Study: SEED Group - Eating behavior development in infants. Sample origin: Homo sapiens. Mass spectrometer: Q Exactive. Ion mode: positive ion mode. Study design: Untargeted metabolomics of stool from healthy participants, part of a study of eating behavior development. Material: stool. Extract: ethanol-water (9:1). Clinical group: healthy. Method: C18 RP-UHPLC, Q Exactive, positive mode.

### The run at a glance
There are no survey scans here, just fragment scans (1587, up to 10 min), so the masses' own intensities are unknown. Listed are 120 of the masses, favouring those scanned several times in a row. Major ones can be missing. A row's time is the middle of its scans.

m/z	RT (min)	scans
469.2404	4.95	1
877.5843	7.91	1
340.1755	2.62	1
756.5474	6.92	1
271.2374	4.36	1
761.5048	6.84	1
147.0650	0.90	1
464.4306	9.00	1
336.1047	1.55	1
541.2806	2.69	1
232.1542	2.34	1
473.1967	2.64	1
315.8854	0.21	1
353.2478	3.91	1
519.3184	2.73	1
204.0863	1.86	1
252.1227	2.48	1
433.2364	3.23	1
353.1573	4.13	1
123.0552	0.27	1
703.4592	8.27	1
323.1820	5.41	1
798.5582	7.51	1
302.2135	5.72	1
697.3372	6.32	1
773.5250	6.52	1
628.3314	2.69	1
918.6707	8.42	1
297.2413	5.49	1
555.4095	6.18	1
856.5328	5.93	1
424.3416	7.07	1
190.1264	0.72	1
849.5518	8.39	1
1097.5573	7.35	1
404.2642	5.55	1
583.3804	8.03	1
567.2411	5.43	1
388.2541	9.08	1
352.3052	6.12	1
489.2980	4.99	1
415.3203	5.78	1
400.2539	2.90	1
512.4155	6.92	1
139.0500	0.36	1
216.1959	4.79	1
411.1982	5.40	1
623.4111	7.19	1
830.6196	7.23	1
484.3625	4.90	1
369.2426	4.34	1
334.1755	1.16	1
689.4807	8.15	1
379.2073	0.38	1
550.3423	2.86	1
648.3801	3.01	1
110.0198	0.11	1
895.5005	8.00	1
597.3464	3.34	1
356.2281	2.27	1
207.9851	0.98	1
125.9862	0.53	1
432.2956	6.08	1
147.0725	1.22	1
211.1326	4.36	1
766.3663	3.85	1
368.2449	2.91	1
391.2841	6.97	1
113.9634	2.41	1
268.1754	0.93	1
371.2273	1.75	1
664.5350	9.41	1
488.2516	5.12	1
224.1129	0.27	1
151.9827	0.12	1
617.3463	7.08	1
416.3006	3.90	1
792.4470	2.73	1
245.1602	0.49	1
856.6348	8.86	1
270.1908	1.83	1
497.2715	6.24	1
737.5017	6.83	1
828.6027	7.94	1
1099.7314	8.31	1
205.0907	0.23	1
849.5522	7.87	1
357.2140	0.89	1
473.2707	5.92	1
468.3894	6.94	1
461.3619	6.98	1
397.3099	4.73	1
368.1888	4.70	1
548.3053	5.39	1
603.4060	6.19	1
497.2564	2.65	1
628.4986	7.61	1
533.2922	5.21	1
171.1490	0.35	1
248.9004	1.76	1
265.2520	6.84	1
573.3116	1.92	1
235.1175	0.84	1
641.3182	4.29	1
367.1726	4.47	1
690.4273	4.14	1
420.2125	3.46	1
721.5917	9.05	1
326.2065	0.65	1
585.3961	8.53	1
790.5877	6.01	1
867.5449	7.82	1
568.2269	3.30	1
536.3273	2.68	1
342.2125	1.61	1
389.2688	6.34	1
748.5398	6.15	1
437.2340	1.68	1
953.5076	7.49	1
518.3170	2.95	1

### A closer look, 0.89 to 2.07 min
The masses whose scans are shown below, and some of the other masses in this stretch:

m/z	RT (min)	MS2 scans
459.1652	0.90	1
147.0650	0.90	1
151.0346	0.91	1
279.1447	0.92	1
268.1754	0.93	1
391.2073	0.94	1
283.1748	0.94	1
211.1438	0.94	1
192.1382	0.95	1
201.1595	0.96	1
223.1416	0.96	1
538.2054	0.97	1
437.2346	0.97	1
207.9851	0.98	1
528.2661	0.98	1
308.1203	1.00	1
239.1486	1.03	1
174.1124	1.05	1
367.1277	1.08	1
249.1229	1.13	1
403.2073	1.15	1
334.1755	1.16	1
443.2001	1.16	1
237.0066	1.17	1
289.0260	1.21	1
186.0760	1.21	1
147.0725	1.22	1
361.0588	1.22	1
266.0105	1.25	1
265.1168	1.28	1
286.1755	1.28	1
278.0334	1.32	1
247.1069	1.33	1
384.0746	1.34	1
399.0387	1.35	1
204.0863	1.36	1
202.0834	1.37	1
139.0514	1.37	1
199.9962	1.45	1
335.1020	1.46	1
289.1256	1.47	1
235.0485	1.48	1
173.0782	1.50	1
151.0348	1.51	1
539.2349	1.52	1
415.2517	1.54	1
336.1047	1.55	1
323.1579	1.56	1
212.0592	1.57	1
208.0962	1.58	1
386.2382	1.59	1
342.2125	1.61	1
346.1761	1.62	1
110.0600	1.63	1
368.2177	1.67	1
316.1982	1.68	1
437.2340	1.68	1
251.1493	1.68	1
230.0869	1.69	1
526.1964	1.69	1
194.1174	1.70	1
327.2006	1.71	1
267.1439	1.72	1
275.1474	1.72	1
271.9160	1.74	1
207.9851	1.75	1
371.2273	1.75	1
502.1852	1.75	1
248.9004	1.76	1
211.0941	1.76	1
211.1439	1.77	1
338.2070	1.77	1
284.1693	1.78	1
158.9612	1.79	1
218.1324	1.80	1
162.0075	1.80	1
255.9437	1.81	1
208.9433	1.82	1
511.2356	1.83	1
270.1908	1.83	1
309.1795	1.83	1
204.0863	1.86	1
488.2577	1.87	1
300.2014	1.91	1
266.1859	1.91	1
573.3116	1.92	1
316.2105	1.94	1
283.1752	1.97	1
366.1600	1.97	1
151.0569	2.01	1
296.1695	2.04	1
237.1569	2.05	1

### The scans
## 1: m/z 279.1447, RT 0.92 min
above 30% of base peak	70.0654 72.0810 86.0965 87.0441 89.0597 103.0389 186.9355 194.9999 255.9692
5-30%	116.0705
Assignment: Low-mass fragments fit 103.0389 C4H7O3+, 87.0441 C4H7O2+, 86.0965 C5H12N+, 72.0810 C4H10N+, 70.0654 C4H8N+.

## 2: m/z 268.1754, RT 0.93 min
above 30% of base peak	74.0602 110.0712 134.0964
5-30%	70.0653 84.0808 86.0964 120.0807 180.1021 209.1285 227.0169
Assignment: Low-mass fragments fit 110.0712 C5H8N3+, 86.0964 C5H12N+, 74.0602 C3H8NO+.

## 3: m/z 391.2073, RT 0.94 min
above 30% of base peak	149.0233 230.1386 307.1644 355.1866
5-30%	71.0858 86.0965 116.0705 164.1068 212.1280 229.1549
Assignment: Ion C17H31N2O8+, likely [M+H]+ of C17H30N2O8; structure open. Class: Carboxylic acids and derivatives. A better scan would help confirm this.
Candidates for C17H30N2O8 [M+H]+, with the chance of each:
- CC(C)CC(NCC(=O)C(O)C(O)C(O)CO)C(=O)N1CCCC1C(=O)O (in silico): 13%
- something else: 87%

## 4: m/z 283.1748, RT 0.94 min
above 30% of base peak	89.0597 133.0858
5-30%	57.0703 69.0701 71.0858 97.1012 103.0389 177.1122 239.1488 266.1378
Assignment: Assigned product ions: 239.1488 C10H23O6+, 177.1122 C8H17O4+, 89.0597 C4H9O2+. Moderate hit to Hexaethylene glycol, OCCOCCOCCOCCOCCOCCO; C12H26O7 as [M+H]+. The formula is firmer than the structure.

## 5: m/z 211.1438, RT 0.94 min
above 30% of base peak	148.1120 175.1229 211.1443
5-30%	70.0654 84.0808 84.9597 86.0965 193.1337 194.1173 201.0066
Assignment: Assigned product ions: 175.1229 C11H15N2+, 148.1120 C10H14N+. The ion is C11H19N2O2+.

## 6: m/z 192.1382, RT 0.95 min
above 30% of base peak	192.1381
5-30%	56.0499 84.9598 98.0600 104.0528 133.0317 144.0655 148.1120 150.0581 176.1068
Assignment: Tentative composition C12H18NO+. A better scan would help confirm this.

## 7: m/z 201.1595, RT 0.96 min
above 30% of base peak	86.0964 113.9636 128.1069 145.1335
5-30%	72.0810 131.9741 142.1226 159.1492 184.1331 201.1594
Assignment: Assigned product ions: 145.1335 C7H17N2O+, 128.1069 C7H14NO+. The ion is C10H21N2O2+.

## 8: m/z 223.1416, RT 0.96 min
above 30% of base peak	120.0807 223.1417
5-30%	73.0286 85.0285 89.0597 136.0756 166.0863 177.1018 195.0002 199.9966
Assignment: Low-mass fragments fit 89.0597 C4H9O2+, 85.0285 C4H5O2+, 73.0286 C3H5O2+.

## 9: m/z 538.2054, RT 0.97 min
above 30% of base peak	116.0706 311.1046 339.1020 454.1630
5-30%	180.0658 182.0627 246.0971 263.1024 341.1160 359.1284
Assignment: Assigned ions: 454.1630 C20H28N3O7S+, 339.1020 C11H19N2O10+, 311.1046 C14H19N2O4S+, 116.0706 C5H10NO2+. Ion C21H36N3O11S+, likely [M+H]+ of C21H35N3O11S; structure open.
Candidates for C21H35N3O11S [M+H]+, with the chance of each:
- CSCCC(NC(=O)C(CCC(=O)O)NCC(=O)C(O)C(O)C(O)CO)C(=O)N1CCCC1C(=O)O (in silico): 21%
- something else: 79%

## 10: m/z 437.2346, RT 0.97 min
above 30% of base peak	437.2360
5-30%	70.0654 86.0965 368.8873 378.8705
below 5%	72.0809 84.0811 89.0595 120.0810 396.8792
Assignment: Tentative composition C19H34N4NaO6+. This ion alone may not settle the call.

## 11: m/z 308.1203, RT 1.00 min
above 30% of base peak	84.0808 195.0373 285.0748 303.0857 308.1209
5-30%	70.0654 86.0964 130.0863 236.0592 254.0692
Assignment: Low-mass fragments fit 130.0863 C6H12NO2+, 86.0964 C5H12N+, 84.0808 C5H10N+, 70.0654 C4H8N+.

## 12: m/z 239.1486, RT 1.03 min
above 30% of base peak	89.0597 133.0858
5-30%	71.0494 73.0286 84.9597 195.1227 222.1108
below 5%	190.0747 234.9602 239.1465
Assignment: The ion is C10H23O6+. Class: Organooxygen compounds.

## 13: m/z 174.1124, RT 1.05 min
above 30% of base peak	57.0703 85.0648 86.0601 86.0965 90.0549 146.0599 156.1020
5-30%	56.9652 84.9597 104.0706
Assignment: Assigned product ions: 156.1020 C8H14NO2+, 90.0549 C3H8NO2+, 86.0965 C5H12N+, 86.0601 C4H8NO+, 85.0648 C5H9O+, 57.0703 C4H9+. Ion C8H16NO3+, likely [M+H]+ of C8H15NO3; structure open. Class: Carboxylic acids and derivatives.

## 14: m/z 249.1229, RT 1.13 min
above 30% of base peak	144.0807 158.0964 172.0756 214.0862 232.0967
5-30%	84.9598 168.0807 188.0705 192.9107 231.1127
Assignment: Assigned product ions: 232.0967 C13H14NO3+, 172.0756 C11H10NO+, 158.0964 C11H12N+. Ion C13H17N2O3+, likely [M+H]+ of C13H16N2O3; structure open.
Candidates for C13H16N2O3 [M+H]+, with the chance of each:
- 2-amino-3-[2-(2-hydroxyethyl)-1H-indol-3-yl]propanoic acid, NC(Cc1c(CCO)[nH]c2ccccc12)C(=O)O: 19%
- NC(CC12OCCC1Nc1ccccc12)C(=O)O: 3%
- NC(CC12CCOC1Nc1ccccc12)C(=O)O: 3%
- something else: 75%

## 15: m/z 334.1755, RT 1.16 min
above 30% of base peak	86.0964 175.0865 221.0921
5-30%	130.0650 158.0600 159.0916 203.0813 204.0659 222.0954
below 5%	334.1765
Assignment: Peaks explained: 221.0921 C11H13N2O3+, 203.0813 C11H11N2O2+, 175.0865 C10H11N2O+, 158.0600 C10H8NO+, 130.0650 C9H8N+, 86.0964 C5H12N+. Ion C17H24N3O4+, likely [M+H]+ of C17H23N3O4; structure open. Class: Carboxylic acids and derivatives.
Candidates for C17H23N3O4 [M+H]+, with the chance of each:
- CC(C)CC(N)C(=O)NC(CC1C(=O)Nc2ccccc21)C(=O)O (in silico): 11%
- something else: 89%

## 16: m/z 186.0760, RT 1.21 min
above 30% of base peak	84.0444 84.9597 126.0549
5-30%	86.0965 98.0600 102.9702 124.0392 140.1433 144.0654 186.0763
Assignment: Assigned ions: 144.0654 C6H10NO3+, 126.0549 C6H8NO2+, 86.0965 C5H12N+, 84.0444 C4H6NO+. The ion is C8H12NO4+.
Candidates for C8H13NO5 [M+H-H2O]+, with the chance of each:
- CC(=O)NC1C2OCC(O2)C(O)C1O: 17%
- something else: 83%

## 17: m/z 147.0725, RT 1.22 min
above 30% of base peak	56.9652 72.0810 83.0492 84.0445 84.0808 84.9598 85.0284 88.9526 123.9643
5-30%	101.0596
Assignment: Low-mass fragments fit 84.0808 C5H10N+, 72.0810 C4H10N+.

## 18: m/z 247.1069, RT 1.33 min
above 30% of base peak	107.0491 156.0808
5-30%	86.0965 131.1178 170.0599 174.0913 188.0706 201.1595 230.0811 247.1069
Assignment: Fragments: 230.0811 C13H12NO3+, 188.0706 C11H10NO2+, 174.0913 C11H12NO+, 170.0599 C11H8NO+, 156.0808 C11H10N+, 107.0491 C7H7O+. Ion C13H15N2O3+, likely [M+H]+ of C13H14N2O3; structure open.
Candidates for C13H14N2O3 [M+H]+, with the chance of each:
- O=C(O)C1Cc2c([nH]c3ccccc23)C(CO)N1: 43%
- 2-amino-5-(1H-indol-3-yl)-4-oxopentanoic acid, NC(CC(=O)Cc1c[nH]c2ccccc12)C(=O)O: 4%
- something else: 53%

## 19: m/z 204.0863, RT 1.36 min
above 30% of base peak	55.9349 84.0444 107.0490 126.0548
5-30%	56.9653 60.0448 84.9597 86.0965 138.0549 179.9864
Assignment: Fragment formulas: 126.0548 C6H8NO2+, 107.0490 C7H7O+, 84.0444 C4H6NO+. The ion is C8H14NO5+.

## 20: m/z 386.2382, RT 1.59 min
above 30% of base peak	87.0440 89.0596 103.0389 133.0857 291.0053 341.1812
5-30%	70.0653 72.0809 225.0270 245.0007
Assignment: Peaks explained: 341.1812 C14H29O9+, 103.0389 C4H7O3+, 89.0596 C4H9O2+, 87.0440 C4H7O2+. The ion is C16H36NO9+.

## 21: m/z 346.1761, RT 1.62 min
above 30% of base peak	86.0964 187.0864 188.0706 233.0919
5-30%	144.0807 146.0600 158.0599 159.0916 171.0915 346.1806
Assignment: Fragment formulas: 233.0919 C12H13N2O3+, 188.0706 C11H10NO2+, 187.0864 C11H11N2O+, 86.0964 C5H12N+. Ion C18H24N3O4+, likely [M+H]+ of C18H23N3O4; structure open.

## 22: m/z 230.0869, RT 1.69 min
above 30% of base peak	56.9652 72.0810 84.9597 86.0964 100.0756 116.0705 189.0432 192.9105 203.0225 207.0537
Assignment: Unassigned.

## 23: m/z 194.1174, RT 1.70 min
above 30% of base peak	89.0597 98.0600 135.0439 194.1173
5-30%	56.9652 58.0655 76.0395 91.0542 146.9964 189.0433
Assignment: Fragments: 135.0439 C8H7O2+, 98.0600 C5H8NO+. The ion is C11H16NO2+.
Candidates for C11H16NO2 [M]+, with the chance of each:
- C[N+](C)(C)CC(=O)c1ccc(O)cc1 (in silico): 6%
- (4-carboxyphenyl)methyl-trimethylazanium, C[N+](C)(C)Cc1ccc(C(=O)O)cc1: 4%
- something else: 90%

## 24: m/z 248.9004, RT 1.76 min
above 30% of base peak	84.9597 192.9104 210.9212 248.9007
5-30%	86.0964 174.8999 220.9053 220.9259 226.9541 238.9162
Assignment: Mass differences fit CO to 220.9053, C2H2O3 to 174.8999.

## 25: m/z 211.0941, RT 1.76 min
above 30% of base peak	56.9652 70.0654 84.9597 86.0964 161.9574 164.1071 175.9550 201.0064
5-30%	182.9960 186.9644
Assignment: Low-mass fragments fit 70.0654 C4H8N+.

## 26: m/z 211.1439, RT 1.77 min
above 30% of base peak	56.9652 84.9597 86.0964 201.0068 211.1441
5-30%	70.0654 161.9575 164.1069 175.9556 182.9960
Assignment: Peaks explained: 164.1069 C10H14NO+, 86.0964 C5H12N+, 70.0654 C4H8N+. The ion is C11H19N2O2+.

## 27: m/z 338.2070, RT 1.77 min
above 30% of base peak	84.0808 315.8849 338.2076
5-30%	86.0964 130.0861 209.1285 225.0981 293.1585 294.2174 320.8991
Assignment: Mass differences fit CO2 to 294.2174. Low-mass fragments fit 130.0861 C6H12NO2+, 86.0964 C5H12N+, 84.0808 C5H10N+.

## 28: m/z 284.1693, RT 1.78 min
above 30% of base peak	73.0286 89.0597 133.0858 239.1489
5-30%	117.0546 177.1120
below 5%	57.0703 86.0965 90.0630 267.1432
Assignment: Fragments: 89.0597 C4H9O2+, 73.0286 C3H5O2+. Ion C11H26NO7+, likely [M+NH4]+ of C11H22O7; structure open.
Candidates for C11H22O7 [M+NH4]+, with the chance of each:
- O=COCCOCCOCCOCCOCCO (in silico): 21%
- something else: 79%

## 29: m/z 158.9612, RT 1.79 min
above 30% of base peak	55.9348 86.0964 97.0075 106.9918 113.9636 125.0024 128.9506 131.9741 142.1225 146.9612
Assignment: Likely inorganic or metal-containing ion.

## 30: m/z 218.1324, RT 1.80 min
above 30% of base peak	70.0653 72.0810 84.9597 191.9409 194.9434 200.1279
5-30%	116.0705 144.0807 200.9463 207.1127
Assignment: Low-mass fragments fit 72.0810 C4H10N+, 70.0653 C4H8N+.

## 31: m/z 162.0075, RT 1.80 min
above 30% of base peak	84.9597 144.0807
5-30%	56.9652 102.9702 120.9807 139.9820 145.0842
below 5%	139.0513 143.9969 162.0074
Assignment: Likely inorganic or metal-containing ion. A better scan would help confirm this.

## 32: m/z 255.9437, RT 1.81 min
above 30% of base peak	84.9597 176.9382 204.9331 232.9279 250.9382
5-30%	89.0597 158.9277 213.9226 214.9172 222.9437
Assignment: Likely inorganic or metal-containing ion.

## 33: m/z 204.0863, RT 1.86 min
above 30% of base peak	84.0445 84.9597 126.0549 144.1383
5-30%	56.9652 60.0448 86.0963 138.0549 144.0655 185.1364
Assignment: Peaks explained: 126.0549 C6H8NO2+, 84.0445 C4H6NO+, 60.0448 C2H6NO+. The ion is C8H14NO5+.

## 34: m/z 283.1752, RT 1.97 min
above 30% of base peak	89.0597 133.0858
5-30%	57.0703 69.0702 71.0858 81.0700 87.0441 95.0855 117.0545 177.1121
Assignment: Assigned product ions: 177.1121 C8H17O4+, 89.0597 C4H9O2+. Tentative: Hexaethylene glycol (C12H26O7, [M+H]+), OCCOCCOCCOCCOCCOCCO, or a close isomer. Class: Organic oxygen compounds / Organooxygen compounds.

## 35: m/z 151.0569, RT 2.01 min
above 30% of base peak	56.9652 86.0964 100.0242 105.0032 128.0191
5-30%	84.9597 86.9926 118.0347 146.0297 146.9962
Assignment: No annotation.

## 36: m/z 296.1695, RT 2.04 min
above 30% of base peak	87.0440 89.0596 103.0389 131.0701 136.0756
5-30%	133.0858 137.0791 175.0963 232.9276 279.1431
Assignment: Fragment formulas: 103.0389 C4H7O3+, 89.0596 C4H9O2+. The ion is C12H26NO7+.

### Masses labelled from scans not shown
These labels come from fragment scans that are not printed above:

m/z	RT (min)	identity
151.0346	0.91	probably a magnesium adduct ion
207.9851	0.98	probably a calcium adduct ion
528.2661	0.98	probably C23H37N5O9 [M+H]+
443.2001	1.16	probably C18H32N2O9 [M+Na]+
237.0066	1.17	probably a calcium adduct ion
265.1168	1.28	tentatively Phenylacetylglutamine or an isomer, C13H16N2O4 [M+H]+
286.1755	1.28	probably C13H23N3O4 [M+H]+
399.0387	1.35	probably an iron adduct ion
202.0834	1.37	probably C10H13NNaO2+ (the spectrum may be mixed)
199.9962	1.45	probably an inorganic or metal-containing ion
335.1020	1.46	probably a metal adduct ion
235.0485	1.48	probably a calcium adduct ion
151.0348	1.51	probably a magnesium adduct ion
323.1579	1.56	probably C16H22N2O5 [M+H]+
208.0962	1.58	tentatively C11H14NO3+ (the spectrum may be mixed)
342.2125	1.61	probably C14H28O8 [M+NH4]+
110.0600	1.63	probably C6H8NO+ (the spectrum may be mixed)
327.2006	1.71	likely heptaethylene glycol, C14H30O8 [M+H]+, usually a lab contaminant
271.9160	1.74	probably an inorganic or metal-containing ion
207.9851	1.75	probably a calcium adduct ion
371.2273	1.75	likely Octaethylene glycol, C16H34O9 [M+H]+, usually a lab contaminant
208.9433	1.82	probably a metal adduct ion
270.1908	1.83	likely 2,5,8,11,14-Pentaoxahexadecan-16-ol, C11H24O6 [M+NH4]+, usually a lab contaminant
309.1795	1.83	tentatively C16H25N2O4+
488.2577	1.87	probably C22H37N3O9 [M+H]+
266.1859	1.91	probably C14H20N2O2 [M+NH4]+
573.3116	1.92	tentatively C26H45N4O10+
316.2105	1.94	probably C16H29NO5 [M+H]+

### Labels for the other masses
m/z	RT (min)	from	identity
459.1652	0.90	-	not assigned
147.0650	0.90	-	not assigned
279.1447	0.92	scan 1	not assigned
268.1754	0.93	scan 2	not assigned
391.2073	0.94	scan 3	probably C17H30N2O8 [M+H]+
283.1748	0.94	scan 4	tentatively Hexaethylene glycol or an isomer, C12H26O7 [M+H]+, usually a lab contaminant
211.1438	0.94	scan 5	C11H19N2O2+
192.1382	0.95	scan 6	tentatively C12H18NO+
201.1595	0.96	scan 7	C10H21N2O2+
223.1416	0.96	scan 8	not assigned
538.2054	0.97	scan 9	probably C21H35N3O11S [M+H]+
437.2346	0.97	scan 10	tentatively C19H34N4NaO6+
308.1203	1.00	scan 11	not assigned
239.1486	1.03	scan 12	C10H23O6+
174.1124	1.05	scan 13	probably C8H15NO3 [M+H]+
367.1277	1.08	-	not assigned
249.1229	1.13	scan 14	probably C13H16N2O3 [M+H]+
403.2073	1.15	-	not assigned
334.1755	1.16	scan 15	probably C17H23N3O4 [M+H]+
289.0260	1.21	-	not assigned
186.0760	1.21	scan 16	C8H12NO4+
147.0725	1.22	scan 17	not assigned
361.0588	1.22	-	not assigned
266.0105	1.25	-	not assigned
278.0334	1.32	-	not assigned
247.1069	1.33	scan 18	probably C13H14N2O3 [M+H]+
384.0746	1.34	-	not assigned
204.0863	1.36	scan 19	C8H14NO5+
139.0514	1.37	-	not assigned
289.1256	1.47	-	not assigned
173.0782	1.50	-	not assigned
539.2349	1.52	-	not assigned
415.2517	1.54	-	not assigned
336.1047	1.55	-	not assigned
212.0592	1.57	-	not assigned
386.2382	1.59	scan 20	C16H36NO9+
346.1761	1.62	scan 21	probably C18H23N3O4 [M+H]+
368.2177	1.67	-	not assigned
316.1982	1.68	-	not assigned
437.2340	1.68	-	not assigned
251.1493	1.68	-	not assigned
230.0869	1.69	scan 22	not assigned
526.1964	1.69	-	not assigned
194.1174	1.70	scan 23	C11H16NO2+
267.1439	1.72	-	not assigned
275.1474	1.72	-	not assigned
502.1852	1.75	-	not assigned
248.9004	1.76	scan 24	not assigned
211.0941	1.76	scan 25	not assigned
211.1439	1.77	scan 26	probably C11H19N2O2+
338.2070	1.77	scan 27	not assigned
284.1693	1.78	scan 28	probably C11H22O7 [M+NH4]+
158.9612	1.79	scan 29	probably an inorganic or metal-containing ion
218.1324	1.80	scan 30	not assigned
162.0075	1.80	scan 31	probably an inorganic or metal-containing ion
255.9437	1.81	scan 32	probably an inorganic or metal-containing ion
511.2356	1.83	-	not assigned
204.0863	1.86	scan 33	C8H14NO5+
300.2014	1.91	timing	probably [M+NH4]+ of the molecule that gives 283.1752 (tentatively Hexaethylene glycol or an isomer), usually a lab contaminant
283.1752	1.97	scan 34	tentatively Hexaethylene glycol or an isomer, C12H26O7 [M+H]+, usually a lab contaminant
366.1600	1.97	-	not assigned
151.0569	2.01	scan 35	not assigned
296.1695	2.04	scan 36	C12H26NO7+
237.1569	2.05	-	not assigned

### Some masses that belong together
- At 1.97 min, 2 masses probably come from one molecule, tentatively Hexaethylene glycol or an isomer (C12H26O7), usually a lab contaminant: 283.1752 [M+H]+ and 300.2014 [M+NH4]+.